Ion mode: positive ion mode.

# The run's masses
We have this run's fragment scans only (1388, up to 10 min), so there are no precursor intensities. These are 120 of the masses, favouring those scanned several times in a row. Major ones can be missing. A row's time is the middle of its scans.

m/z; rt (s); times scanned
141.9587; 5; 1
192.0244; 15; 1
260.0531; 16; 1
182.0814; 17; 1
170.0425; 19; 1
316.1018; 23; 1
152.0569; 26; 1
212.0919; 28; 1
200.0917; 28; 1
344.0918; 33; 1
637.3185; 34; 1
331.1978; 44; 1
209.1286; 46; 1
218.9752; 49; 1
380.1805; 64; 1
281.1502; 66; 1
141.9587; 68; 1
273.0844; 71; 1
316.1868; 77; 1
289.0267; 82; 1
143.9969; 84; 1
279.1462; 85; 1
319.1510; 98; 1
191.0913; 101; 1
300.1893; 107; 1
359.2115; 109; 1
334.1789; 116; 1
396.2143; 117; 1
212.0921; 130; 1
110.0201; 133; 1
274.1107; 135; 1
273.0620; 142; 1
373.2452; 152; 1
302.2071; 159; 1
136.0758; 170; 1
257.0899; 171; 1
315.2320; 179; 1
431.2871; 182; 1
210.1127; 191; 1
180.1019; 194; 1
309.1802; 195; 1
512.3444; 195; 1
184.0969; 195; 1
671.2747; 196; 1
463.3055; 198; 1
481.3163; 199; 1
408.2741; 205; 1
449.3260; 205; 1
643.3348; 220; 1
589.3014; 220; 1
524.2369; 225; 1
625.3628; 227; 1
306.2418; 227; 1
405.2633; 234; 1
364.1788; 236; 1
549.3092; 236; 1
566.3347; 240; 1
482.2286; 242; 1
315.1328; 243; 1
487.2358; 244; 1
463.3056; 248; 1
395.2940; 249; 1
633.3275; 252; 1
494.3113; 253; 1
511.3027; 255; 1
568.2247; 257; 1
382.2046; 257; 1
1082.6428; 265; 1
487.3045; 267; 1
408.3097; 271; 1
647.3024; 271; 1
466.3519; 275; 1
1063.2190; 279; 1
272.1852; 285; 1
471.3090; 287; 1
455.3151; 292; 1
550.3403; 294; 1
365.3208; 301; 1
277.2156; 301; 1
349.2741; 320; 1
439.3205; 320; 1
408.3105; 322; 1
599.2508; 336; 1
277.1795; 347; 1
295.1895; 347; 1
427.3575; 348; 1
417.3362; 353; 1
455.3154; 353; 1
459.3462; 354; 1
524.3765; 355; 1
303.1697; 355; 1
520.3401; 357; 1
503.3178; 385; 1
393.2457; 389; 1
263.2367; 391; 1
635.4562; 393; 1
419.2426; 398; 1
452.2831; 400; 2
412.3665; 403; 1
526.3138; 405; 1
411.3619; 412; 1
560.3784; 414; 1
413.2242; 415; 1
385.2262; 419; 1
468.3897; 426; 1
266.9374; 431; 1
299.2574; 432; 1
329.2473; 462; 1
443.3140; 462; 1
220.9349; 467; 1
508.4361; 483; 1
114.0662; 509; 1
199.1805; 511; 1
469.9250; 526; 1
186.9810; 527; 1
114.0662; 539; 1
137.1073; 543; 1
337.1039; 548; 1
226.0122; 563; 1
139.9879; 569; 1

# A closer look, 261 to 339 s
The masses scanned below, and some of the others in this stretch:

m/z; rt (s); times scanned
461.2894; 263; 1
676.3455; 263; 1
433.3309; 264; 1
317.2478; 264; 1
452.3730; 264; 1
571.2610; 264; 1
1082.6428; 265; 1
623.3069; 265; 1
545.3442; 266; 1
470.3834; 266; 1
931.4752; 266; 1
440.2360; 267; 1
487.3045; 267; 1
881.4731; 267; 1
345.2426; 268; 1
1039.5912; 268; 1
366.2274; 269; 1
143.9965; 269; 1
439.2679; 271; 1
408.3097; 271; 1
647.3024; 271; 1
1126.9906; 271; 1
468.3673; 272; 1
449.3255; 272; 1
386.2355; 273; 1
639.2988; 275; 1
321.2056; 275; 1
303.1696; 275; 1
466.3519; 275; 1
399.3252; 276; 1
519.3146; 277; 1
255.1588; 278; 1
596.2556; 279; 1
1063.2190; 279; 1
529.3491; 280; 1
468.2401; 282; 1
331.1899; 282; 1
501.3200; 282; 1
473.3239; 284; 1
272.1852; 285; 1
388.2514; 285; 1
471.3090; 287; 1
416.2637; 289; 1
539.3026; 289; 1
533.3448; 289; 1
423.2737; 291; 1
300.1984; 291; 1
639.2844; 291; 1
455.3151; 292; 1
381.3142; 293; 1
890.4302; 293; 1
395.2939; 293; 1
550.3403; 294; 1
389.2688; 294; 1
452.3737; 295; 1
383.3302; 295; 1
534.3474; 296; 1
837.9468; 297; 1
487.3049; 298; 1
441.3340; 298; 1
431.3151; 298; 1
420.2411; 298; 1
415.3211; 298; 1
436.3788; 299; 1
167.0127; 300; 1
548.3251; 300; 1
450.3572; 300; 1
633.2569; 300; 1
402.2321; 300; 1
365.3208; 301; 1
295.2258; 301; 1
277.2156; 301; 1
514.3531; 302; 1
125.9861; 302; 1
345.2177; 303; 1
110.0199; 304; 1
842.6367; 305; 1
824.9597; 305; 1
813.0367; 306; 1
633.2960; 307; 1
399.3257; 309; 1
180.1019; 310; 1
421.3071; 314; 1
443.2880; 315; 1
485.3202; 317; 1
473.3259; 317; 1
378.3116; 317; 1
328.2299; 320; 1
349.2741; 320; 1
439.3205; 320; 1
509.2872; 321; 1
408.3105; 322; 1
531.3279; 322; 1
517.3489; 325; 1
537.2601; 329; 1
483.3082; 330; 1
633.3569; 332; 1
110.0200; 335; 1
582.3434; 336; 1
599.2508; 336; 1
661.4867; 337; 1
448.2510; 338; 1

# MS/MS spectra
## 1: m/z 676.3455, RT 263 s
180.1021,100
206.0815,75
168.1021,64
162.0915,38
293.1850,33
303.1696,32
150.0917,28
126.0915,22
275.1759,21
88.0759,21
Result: By mass alone: 150.0917 C9H12NO+, 88.0759 C4H10NO+. No formula scored well. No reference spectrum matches.

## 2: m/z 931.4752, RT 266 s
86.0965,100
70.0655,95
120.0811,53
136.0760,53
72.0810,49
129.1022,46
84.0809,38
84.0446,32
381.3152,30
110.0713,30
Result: By mass alone: 136.0760 C8H10NO+, 120.0811 C8H10N+, 110.0713 C5H8N3+, 86.0965 C5H12N+, 84.0809 C5H10N+, 84.0446 C4H6NO+, 72.0810 C4H10N+, 70.0655 C4H8N+. Often a marker: 136.0760 (tyrosine immonium), 120.0811 (phenylalanine immonium), 110.0713 (histidine immonium); isomers are possible. No formula scored well. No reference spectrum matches.

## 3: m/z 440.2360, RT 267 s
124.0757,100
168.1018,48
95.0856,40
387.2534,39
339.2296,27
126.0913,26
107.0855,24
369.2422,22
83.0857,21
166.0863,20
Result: By mass alone: 107.0855 C8H11+, 95.0856 C7H11+, 83.0857 C6H11+. Formula candidates: C25H34N3O2S+, score 0.33. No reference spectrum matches.

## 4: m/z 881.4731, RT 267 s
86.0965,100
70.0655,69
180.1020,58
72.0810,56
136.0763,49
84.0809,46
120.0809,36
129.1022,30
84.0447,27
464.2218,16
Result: By mass alone: 136.0763 C8H10NO+, 120.0809 C8H10N+, 86.0965 C5H12N+, 84.0809 C5H10N+, 84.0447 C4H6NO+, 72.0810 C4H10N+, 70.0655 C4H8N+. Often a marker: 136.0763 (tyrosine immonium), 120.0809 (phenylalanine immonium), 86.0965 (leucine or isoleucine immonium); isomers are possible. No formula scored well. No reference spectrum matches.

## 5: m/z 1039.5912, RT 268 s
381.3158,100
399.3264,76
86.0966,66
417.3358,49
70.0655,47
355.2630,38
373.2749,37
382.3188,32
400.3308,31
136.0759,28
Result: By mass alone: 136.0759 C8H10NO+, 86.0966 C5H12N+, 70.0655 C4H8N+. Often a marker: 136.0759 (tyrosine immonium), 86.0966 (leucine or isoleucine immonium), 70.0655 (proline immonium); isomers are possible. No formula scored well. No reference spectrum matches.

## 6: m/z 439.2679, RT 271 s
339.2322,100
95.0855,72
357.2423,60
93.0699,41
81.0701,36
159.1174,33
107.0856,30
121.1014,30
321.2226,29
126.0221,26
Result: Ion C24H39O7+, likely [M+H]+ of C24H38O7; structure open.
Peak formulas, by exact mass:
357.2423 C23H33O3+
339.2322 C23H31O2+
321.2226 C23H29O+
159.1174 C12H15+
121.1014 C9H13+
107.0856 C8H11+
95.0855 C7H11+
93.0699 C7H9+
81.0701 C6H9+

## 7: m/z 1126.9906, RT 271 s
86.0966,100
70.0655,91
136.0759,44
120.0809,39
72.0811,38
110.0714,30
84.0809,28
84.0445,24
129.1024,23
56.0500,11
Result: By mass alone: 136.0759 C8H10NO+, 120.0809 C8H10N+, 86.0966 C5H12N+, 84.0809 C5H10N+, 84.0445 C4H6NO+, 72.0811 C4H10N+, 70.0655 C4H8N+, 56.0500 C3H6N+. Often a marker: 136.0759 (tyrosine immonium), 120.0809 (phenylalanine immonium), 86.0966 (leucine or isoleucine immonium); isomers are possible. No formula scored well. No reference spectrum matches.

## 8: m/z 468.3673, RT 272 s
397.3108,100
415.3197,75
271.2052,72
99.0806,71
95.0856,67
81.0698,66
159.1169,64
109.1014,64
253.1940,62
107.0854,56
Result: Ion formula C27H50NO5+; adduct and structure open. Class: Steroids and steroid derivatives.
Peak formulas, by exact mass:
415.3197 C27H43O3+ loss of 2 H2O + NH3
397.3108 C27H41O2+
253.1940 C19H25+
159.1169 C12H15+
109.1014 C8H13+
107.0854 C8H11+
99.0806 C6H11O+
95.0856 C7H11+
81.0698 C6H9+

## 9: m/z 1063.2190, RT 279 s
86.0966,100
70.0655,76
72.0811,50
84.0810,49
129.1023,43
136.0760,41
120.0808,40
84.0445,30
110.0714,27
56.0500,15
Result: By mass alone: 136.0760 C8H10NO+, 120.0808 C8H10N+, 86.0966 C5H12N+, 84.0810 C5H10N+, 84.0445 C4H6NO+, 72.0811 C4H10N+, 70.0655 C4H8N+, 56.0500 C3H6N+. Often a marker: 136.0760 (tyrosine immonium), 120.0808 (phenylalanine immonium), 86.0966 (leucine or isoleucine immonium); isomers are possible. No formula scored well. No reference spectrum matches.

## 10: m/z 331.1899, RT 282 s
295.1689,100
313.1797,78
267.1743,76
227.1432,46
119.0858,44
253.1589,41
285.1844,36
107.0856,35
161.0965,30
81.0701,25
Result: Ion formula C20H27O4+; adduct and structure open.
Peak formulas, by exact mass:
313.1797 C20H25O3+ loss of H2O
295.1689 C20H23O2+ loss of 2 H2O
285.1844 C19H25O2+ loss of CH2O2
267.1743 C19H23O+ loss of CH2O2 + H2O
253.1589 C18H21O+ loss of C2H6O3
227.1432 C16H19O+
161.0965 C11H13O+
119.0858 C9H11+
107.0856 C8H11+
81.0701 C6H9+
Chance of each structure for C20H26O4 [M+H]+:
Sarcostolide C, CC1=CC(=O)CC2=CC(OC2=O)C(C(C)C)CC(=O)C(C)=CCC1: 0.06
CC(=CC1C(=O)C(C)=CC1O)CCC=C(C)C1CC=C(C)C(=O)O1: 0.06
not listed: 0.88

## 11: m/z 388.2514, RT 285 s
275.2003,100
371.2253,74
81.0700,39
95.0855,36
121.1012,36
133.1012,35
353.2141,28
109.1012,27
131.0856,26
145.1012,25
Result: Best ion formula, uncertain: C20H38NO4S+.
Peak formulas, by exact mass:
371.2253 C20H35O4S+ loss of NH3
353.2141 C20H33O3S+ loss of H2O + NH3
275.2003 C18H27O2+
145.1012 C11H13+
133.1012 C10H13+
131.0856 C10H11+
121.1012 C9H13+
109.1012 C8H13+
95.0855 C7H11+
81.0700 C6H9+

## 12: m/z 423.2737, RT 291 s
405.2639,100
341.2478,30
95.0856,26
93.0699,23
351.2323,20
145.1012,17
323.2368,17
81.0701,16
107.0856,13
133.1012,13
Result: Ion C24H39O6+, likely [M+H]+ of C24H38O6; structure open.
Peak formulas, by exact mass:
405.2639 C24H37O5+ loss of H2O
351.2323 C24H31O2+
341.2478 C23H33O2+
323.2368 C23H31O+
145.1012 C11H13+
133.1012 C10H13+
107.0856 C8H11+
95.0856 C7H11+
93.0699 C7H9+
81.0701 C6H9+

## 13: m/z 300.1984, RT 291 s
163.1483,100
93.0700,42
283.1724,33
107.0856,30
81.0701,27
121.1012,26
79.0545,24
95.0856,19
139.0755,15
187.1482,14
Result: Ion formula C16H30NO2S+; adduct and structure open.
Peak formulas, by exact mass:
283.1724 C16H27O2S+ loss of NH3
187.1482 C14H19+
163.1483 C12H19+
139.0755 C8H11O2+
121.1012 C9H13+
107.0856 C8H11+
95.0856 C7H11+
93.0700 C7H9+
81.0701 C6H9+
79.0545 C6H7+

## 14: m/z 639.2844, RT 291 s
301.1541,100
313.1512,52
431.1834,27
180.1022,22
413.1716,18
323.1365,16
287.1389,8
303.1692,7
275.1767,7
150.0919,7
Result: Best ion formula, uncertain: C33H43N4O7S+. Class: Tetrapyrroles and derivatives.
Peak formulas, by exact mass:
413.1716 C22H25N2O6+
313.1512 C13H21N4O5+
303.1692 C17H23N2O3+
275.1767 C16H23N2O2+
180.1022 C10H14NO2+
150.0919 C9H12NO+
Chance of each structure for C33H42N4O7S [M+H]+:
CC1=C(C=CO)C(=O)NC1Cc1[nH]c(Cc2[nH]c(C=C3NC(=O)C(C)C3C(C)S)c(C)c2CCC(=O)O)c(CCC(=O)O)c1C: 0.15
CC1=C(C(C)O)C(=O)NC1Cc1[nH]c(Cc2[nH]c(C=C3NC(=O)C(C)C3C3CS3)c(C)c2CCC(=O)O)c(CCC(=O)O)c1C: 0.10
C=CC1=C(C)C(Cc2[nH]c(CC3=C(CCC(=O)O)C(C)C4(C=C5NC(=O)C(C)C5C(C)S)ON34)c(CCC(=O)O)c2C)NC1=O: 0.08
C=CC1=C(C)C(Cc2[nH]c(Cc3[nH]c(C=C4NC(=O)C(CO)C4C(C)S)c(C)c3CCC(=O)O)c(CCC(=O)O)c2C)NC1=O: 0.06
CCC1=C(C)C(Cc2[nH]c(Cc3[nH]c(=CC4NC(=O)C(C)C4CCS)c(=CO)c3CCC(=O)O)c(CCC(=O)O)c2C)=NC1=O: 0.05
not listed: 0.56

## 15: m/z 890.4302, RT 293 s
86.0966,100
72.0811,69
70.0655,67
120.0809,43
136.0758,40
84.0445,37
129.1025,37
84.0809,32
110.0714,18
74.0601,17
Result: By mass alone: 129.1025 C6H13N2O+, 120.0809 C8H10N+, 86.0966 C5H12N+, 84.0809 C5H10N+, 84.0445 C4H6NO+, 74.0601 C3H8NO+, 72.0811 C4H10N+, 70.0655 C4H8N+. Often a marker: 120.0809 (phenylalanine immonium), 86.0966 (leucine or isoleucine immonium), 84.0809 (lysine or pipecolate immonium); isomers are possible. No formula scored well. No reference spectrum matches.

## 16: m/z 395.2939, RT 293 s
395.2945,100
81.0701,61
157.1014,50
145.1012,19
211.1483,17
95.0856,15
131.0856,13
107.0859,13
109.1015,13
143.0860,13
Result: Ion formula C27H39O2+; adduct and structure open. Class: Steroids and steroid derivatives.
Peak formulas, by exact mass:
395.2945 C27H39O2+ precursor
211.1483 C16H19+
157.1014 C12H13+
145.1012 C11H13+
143.0860 C11H11+
131.0856 C10H11+
109.1015 C8H13+
107.0859 C8H11+
95.0856 C7H11+
81.0701 C6H9+

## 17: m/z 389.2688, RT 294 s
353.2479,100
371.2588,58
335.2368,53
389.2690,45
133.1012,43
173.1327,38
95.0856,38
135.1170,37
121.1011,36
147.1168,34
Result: Ion formula C24H37O4+; adduct and structure open. Class: Steroids and steroid derivatives.
Peak formulas, by exact mass:
389.2690 C24H37O4+ precursor
371.2588 C24H35O3+ loss of H2O
353.2479 C24H33O2+ loss of 2 H2O
335.2368 C24H31O+ loss of 3 H2O
173.1327 C13H17+
147.1168 C11H15+
135.1170 C10H15+
133.1012 C10H13+
121.1011 C9H13+
95.0856 C7H11+

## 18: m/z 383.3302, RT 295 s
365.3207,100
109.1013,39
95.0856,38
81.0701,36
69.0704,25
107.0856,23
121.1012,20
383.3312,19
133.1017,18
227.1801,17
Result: Ion formula C27H43O+; adduct and structure open. Class: Steroids and steroid derivatives.
Peak formulas, by exact mass:
383.3312 C27H43O+ precursor
365.3207 C27H41+ loss of H2O
227.1801 C17H23+
133.1017 C10H13+
121.1012 C9H13+
109.1013 C8H13+
107.0856 C8H11+
95.0856 C7H11+
81.0701 C6H9+
69.0704 C5H9+

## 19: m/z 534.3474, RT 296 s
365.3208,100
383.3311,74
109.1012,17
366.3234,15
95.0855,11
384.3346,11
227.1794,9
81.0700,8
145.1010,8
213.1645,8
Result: By mass alone: 145.1010 C11H13+, 109.1012 C8H13+, 95.0855 C7H11+, 81.0700 C6H9+. No formula scored well. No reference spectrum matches.

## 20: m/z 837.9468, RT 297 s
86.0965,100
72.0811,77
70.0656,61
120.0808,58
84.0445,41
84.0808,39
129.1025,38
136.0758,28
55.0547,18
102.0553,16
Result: By mass alone: 129.1025 C6H13N2O+, 120.0808 C8H10N+, 102.0553 C4H8NO2+, 86.0965 C5H12N+, 84.0808 C5H10N+, 84.0445 C4H6NO+, 72.0811 C4H10N+, 70.0656 C4H8N+, 55.0547 C4H7+. Often a marker: 120.0808 (phenylalanine immonium), 86.0965 (leucine or isoleucine immonium), 84.0808 (lysine or pipecolate immonium); isomers are possible. No formula scored well. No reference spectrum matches.

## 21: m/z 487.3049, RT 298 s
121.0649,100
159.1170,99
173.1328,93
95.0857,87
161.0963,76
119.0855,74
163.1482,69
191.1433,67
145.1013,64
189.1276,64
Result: Ion formula C29H43O6+; adduct and structure open.
Peak formulas, by exact mass:
191.1433 C13H19O+
189.1276 C13H17O+
173.1328 C13H17+
163.1482 C12H19+
161.0963 C11H13O+
159.1170 C12H15+
145.1013 C11H13+
121.0649 C8H9O+
119.0855 C9H11+
95.0857 C7H11+

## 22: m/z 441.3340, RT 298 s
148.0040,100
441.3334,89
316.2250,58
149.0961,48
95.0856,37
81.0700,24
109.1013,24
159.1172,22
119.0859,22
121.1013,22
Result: By mass alone: 159.1172 C12H15+, 121.1013 C9H13+, 119.0859 C9H11+, 109.1013 C8H13+, 95.0856 C7H11+, 81.0700 C6H9+. No formula scored well. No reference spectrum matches.

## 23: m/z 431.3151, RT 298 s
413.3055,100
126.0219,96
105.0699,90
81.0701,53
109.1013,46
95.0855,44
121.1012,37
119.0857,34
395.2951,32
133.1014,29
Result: Ion formula C27H43O4+; adduct and structure open. Class: Steroids and steroid derivatives.
Peak formulas, by exact mass:
413.3055 C27H41O3+ loss of H2O
395.2951 C27H39O2+ loss of 2 H2O
133.1014 C10H13+
121.1012 C9H13+
119.0857 C9H11+
109.1013 C8H13+
105.0699 C8H9+
95.0855 C7H11+
81.0701 C6H9+

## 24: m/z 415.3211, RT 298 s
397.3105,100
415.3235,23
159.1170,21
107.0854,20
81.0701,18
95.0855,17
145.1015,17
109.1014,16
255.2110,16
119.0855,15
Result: Ion formula C27H43O3+; adduct and structure open. Class: Steroids and steroid derivatives.
Peak formulas, by exact mass:
415.3235 C27H43O3+ precursor
397.3105 C27H41O2+ loss of H2O
255.2110 C19H27+
159.1170 C12H15+
145.1015 C11H13+
119.0855 C9H11+
109.1014 C8H13+
107.0854 C8H11+
95.0855 C7H11+
81.0701 C6H9+

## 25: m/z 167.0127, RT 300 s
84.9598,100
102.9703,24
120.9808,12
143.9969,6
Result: Reads as inorganic or metal-containing ion.

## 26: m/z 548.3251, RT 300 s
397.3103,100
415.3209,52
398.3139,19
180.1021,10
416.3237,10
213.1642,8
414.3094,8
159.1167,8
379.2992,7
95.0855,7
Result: Ion C27H50NO8S+, likely [M+NH4]+ of C27H46O8S; structure open.

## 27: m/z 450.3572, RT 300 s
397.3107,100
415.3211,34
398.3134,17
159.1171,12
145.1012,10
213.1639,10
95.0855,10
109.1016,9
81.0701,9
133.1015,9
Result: Ion C27H48NO4+, likely [M+NH4]+ of C27H44O4; structure open. Class: Steroids and steroid derivatives.
Peak formulas, by exact mass:
415.3211 C27H43O3+ loss of H2O + NH3
397.3107 C27H41O2+ loss of 2 H2O + NH3
213.1639 C16H21+
159.1171 C12H15+
145.1012 C11H13+
133.1015 C10H13+
109.1016 C8H13+
95.0855 C7H11+
81.0701 C6H9+
Chance of each structure for C27H44O4 [M+NH4]+:
3beta,7alpha-Dihydroxy-5-cholestenoate, CC(CCCC(C)C1CCC2C3C(O)C=C4CC(O)CCC4(C)C3CCC12C)C(=O)O: 0.17
CC(CCCC(C)C1CCC2C3=CCC4CC(O)CCC4(C)C3CC(O)C21C)C(=O)O (in silico): 0.03
not listed: 0.80

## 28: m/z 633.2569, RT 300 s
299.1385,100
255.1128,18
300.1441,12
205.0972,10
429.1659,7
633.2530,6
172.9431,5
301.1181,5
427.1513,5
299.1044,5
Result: Best ion formula, uncertain: C33H37N4O9+.
Peak formulas, by exact mass:
633.2530 C33H37N4O9+ precursor
429.1659 C22H25N2O7+
427.1513 C22H23N2O7+
301.1181 C16H17N2O4+
299.1385 C17H19N2O3+
299.1044 C16H15N2O4+
255.1128 C15H15N2O2+
205.0972 C11H13N2O2+

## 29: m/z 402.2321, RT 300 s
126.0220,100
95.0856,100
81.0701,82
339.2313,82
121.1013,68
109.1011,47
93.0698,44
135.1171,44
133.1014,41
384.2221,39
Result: A weak lead: FA 18:3;O amide of taurine, C20H35NO5S, [M+H]+.
Peak formulas, by exact mass:
384.2221 C20H34NO4S+ loss of H2O
135.1171 C10H15+
133.1014 C10H13+
126.0220 C2H8NO3S+
121.1013 C9H13+
109.1011 C8H13+
95.0856 C7H11+
93.0698 C7H9+
81.0701 C6H9+

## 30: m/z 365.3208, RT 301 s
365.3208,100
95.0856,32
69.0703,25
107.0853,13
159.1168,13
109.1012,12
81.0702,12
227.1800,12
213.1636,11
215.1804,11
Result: Best ion formula, uncertain: C27H41+.
Peak formulas, by exact mass:
365.3208 C27H41+ precursor
227.1800 C17H23+
215.1804 C16H23+
213.1636 C16H21+
159.1168 C12H15+
109.1012 C8H13+
107.0853 C8H11+
95.0856 C7H11+
81.0702 C6H9+
69.0703 C5H9+

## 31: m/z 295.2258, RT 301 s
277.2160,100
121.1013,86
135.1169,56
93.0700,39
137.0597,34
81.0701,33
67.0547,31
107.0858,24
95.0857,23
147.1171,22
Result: Ion formula C18H31O3+; adduct and structure open.
Peak formulas, by exact mass:
277.2160 C18H29O2+ loss of H2O
147.1171 C11H15+
137.0597 C8H9O2+
135.1169 C10H15+
121.1013 C9H13+
107.0858 C8H11+
95.0857 C7H11+
93.0700 C7H9+
81.0701 C6H9+
67.0547 C5H7+

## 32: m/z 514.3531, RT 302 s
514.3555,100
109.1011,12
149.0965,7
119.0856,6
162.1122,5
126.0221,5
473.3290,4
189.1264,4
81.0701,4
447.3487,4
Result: Best ion formula, uncertain: C31H48NO5+. Another ion of the same compound would help confirm this.
Peak formulas, by exact mass:
514.3555 C31H48NO5+ precursor
473.3290 C29H45O5+ loss of C2H3N
447.3487 C28H47O4+ loss of C3HNO
162.1122 C7H16NO3+
149.0965 C10H13O+
119.0856 C9H11+
109.1011 C8H13+
81.0701 C6H9+

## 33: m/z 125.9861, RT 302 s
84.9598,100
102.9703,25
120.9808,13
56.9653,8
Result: Likely calcium adduct ion: CaC3H4NO2+.

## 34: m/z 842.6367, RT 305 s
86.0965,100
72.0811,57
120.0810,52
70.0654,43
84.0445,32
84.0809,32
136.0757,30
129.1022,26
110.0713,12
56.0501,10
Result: By mass alone: 120.0810 C8H10N+, 110.0713 C5H8N3+, 86.0965 C5H12N+, 84.0809 C5H10N+, 84.0445 C4H6NO+, 72.0811 C4H10N+, 70.0654 C4H8N+, 56.0501 C3H6N+. Often a marker: 120.0810 (phenylalanine immonium), 86.0965 (leucine or isoleucine immonium), 84.0809 (lysine or pipecolate immonium); isomers are possible. No formula scored well. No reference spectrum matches.

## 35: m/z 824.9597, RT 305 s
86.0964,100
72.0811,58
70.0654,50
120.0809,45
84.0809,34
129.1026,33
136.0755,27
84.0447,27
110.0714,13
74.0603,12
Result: By mass alone: 129.1026 C6H13N2O+, 120.0809 C8H10N+, 86.0964 C5H12N+, 84.0809 C5H10N+, 84.0447 C4H6NO+, 74.0603 C3H8NO+, 72.0811 C4H10N+, 70.0654 C4H8N+. Often a marker: 120.0809 (phenylalanine immonium), 86.0964 (leucine or isoleucine immonium), 84.0809 (lysine or pipecolate immonium); isomers are possible. No formula scored well. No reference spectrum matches.

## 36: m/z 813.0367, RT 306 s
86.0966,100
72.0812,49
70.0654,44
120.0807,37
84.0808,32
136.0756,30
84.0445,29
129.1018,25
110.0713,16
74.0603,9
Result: By mass alone: 120.0807 C8H10N+, 110.0713 C5H8N3+, 86.0966 C5H12N+, 84.0808 C5H10N+, 84.0445 C4H6NO+, 74.0603 C3H8NO+, 72.0812 C4H10N+, 70.0654 C4H8N+. Often a marker: 120.0807 (phenylalanine immonium), 110.0713 (histidine immonium), 86.0966 (leucine or isoleucine immonium); isomers are possible. No formula scored well. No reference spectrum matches.

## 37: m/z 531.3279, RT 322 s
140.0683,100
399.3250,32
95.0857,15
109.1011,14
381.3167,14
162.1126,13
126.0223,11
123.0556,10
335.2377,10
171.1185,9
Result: By mass alone: 123.0556 C6H7N2O+, 109.1011 C8H13+, 95.0857 C7H11+. No formula scored well. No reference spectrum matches.

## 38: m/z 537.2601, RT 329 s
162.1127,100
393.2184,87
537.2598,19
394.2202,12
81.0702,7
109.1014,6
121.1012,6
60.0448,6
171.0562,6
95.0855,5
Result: By mass alone: 121.1012 C9H13+, 109.1014 C8H13+, 81.0702 C6H9+, 60.0448 C2H6NO+. No formula scored well. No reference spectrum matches.

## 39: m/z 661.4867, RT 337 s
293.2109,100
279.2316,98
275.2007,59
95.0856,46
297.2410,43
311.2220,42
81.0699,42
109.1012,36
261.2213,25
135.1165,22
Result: By mass alone: 135.1165 C10H15+, 109.1012 C8H13+, 95.0856 C7H11+, 81.0699 C6H9+. Formula candidates: C36H69O10+, score 0.43. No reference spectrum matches.

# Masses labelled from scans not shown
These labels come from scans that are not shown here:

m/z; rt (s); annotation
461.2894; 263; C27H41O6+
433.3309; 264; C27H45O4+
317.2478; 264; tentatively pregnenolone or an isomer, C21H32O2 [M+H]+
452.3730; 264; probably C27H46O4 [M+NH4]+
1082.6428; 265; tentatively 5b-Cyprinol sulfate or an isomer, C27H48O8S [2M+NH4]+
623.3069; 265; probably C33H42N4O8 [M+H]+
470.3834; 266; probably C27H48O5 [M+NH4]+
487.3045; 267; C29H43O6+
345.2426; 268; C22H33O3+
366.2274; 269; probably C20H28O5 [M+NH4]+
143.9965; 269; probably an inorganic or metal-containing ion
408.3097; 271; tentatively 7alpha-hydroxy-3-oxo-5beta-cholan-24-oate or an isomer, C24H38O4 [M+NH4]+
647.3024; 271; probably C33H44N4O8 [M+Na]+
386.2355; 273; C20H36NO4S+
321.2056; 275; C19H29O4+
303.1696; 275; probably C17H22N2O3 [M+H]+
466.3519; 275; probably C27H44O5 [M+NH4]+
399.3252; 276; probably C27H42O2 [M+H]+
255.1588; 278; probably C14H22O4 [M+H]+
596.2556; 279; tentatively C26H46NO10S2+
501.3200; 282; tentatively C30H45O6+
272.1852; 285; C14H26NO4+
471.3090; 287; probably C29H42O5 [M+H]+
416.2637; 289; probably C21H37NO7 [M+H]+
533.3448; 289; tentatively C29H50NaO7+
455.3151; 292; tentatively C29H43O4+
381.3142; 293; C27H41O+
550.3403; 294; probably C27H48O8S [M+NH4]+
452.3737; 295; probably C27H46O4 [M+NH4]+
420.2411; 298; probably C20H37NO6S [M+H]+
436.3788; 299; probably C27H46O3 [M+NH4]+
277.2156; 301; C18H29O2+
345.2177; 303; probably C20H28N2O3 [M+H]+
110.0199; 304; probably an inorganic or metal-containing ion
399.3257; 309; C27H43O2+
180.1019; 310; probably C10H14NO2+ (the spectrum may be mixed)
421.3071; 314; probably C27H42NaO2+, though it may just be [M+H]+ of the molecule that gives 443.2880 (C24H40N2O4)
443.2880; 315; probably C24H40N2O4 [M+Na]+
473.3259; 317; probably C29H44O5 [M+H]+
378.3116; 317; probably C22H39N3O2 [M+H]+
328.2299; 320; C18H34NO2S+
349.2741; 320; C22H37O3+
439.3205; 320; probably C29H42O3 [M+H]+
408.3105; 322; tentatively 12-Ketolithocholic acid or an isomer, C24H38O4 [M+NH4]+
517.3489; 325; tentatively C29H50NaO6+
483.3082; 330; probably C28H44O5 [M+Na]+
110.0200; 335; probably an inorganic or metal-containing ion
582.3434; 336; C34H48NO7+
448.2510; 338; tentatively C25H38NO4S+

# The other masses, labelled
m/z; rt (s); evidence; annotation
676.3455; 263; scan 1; no label
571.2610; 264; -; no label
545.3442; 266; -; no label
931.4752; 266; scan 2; no label
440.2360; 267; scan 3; no label
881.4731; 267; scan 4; no label
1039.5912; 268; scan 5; no label
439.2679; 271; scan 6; probably C24H38O7 [M+H]+
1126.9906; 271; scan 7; no label
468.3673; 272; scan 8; C27H50NO5+
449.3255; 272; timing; probably [M+H]+ of the molecule that gives 466.3519 (C27H44O5)
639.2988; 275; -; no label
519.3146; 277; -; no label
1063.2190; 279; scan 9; no label
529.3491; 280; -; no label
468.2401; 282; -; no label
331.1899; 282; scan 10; C20H27O4+
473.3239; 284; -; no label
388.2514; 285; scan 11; tentatively C20H38NO4S+
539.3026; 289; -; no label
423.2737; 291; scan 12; probably C24H38O6 [M+H]+
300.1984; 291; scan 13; C16H30NO2S+
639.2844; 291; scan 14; tentatively C33H43N4O7S+
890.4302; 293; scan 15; no label
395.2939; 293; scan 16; C27H39O2+
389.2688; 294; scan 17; C24H37O4+
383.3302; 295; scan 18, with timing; probably [M+H-2H2O]+ of the molecule that gives 436.3788 (C27H46O3)
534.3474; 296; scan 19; no label
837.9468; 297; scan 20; no label
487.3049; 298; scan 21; C29H43O6+
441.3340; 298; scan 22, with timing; probably [M+Na]+ of the molecule that gives 436.3788 (C27H46O3)
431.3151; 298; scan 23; C27H43O4+
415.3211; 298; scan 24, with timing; probably [M+H-H2O]+ of the molecule that gives 450.3572 (C27H44O4)
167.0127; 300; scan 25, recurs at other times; probably an inorganic or metal-containing ion (perhaps background, or a peak's tail)
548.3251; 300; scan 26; probably C27H46O8S [M+NH4]+
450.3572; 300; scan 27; probably C27H44O4 [M+NH4]+
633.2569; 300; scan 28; tentatively C33H37N4O9+
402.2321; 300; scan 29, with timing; tentatively FA 18:3;O amide of taurine, C20H35NO5S [M+H]+, though it may just be [M+H-H2O]+ of the molecule that gives 420.2411 (C20H37NO6S)
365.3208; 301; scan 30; tentatively C27H41+
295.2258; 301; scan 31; C18H31O3+
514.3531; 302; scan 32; tentatively C31H48NO5+
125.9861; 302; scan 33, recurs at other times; probably a calcium adduct ion (perhaps background, or a peak's tail)
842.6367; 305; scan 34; no label
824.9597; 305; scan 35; no label
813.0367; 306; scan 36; no label
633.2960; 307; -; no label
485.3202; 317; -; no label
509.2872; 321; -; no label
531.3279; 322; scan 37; no label
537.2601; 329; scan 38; no label
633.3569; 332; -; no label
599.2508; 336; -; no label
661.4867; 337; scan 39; no label

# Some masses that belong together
- At 275 s, 2 masses probably come from one molecule, C27H44O5: 466.3519 [M+NH4]+ and 449.3255 [M+H]+.
- At 299 s, 3 masses probably come from one molecule, C27H46O3: 436.3788 [M+NH4]+, 441.3340 [M+Na]+ and 383.3302 [M+H-2H2O]+.
- At 300 s, 2 masses probably come from one molecule, C27H44O4: 450.3572 [M+NH4]+ and 415.3211 [M+H-H2O]+.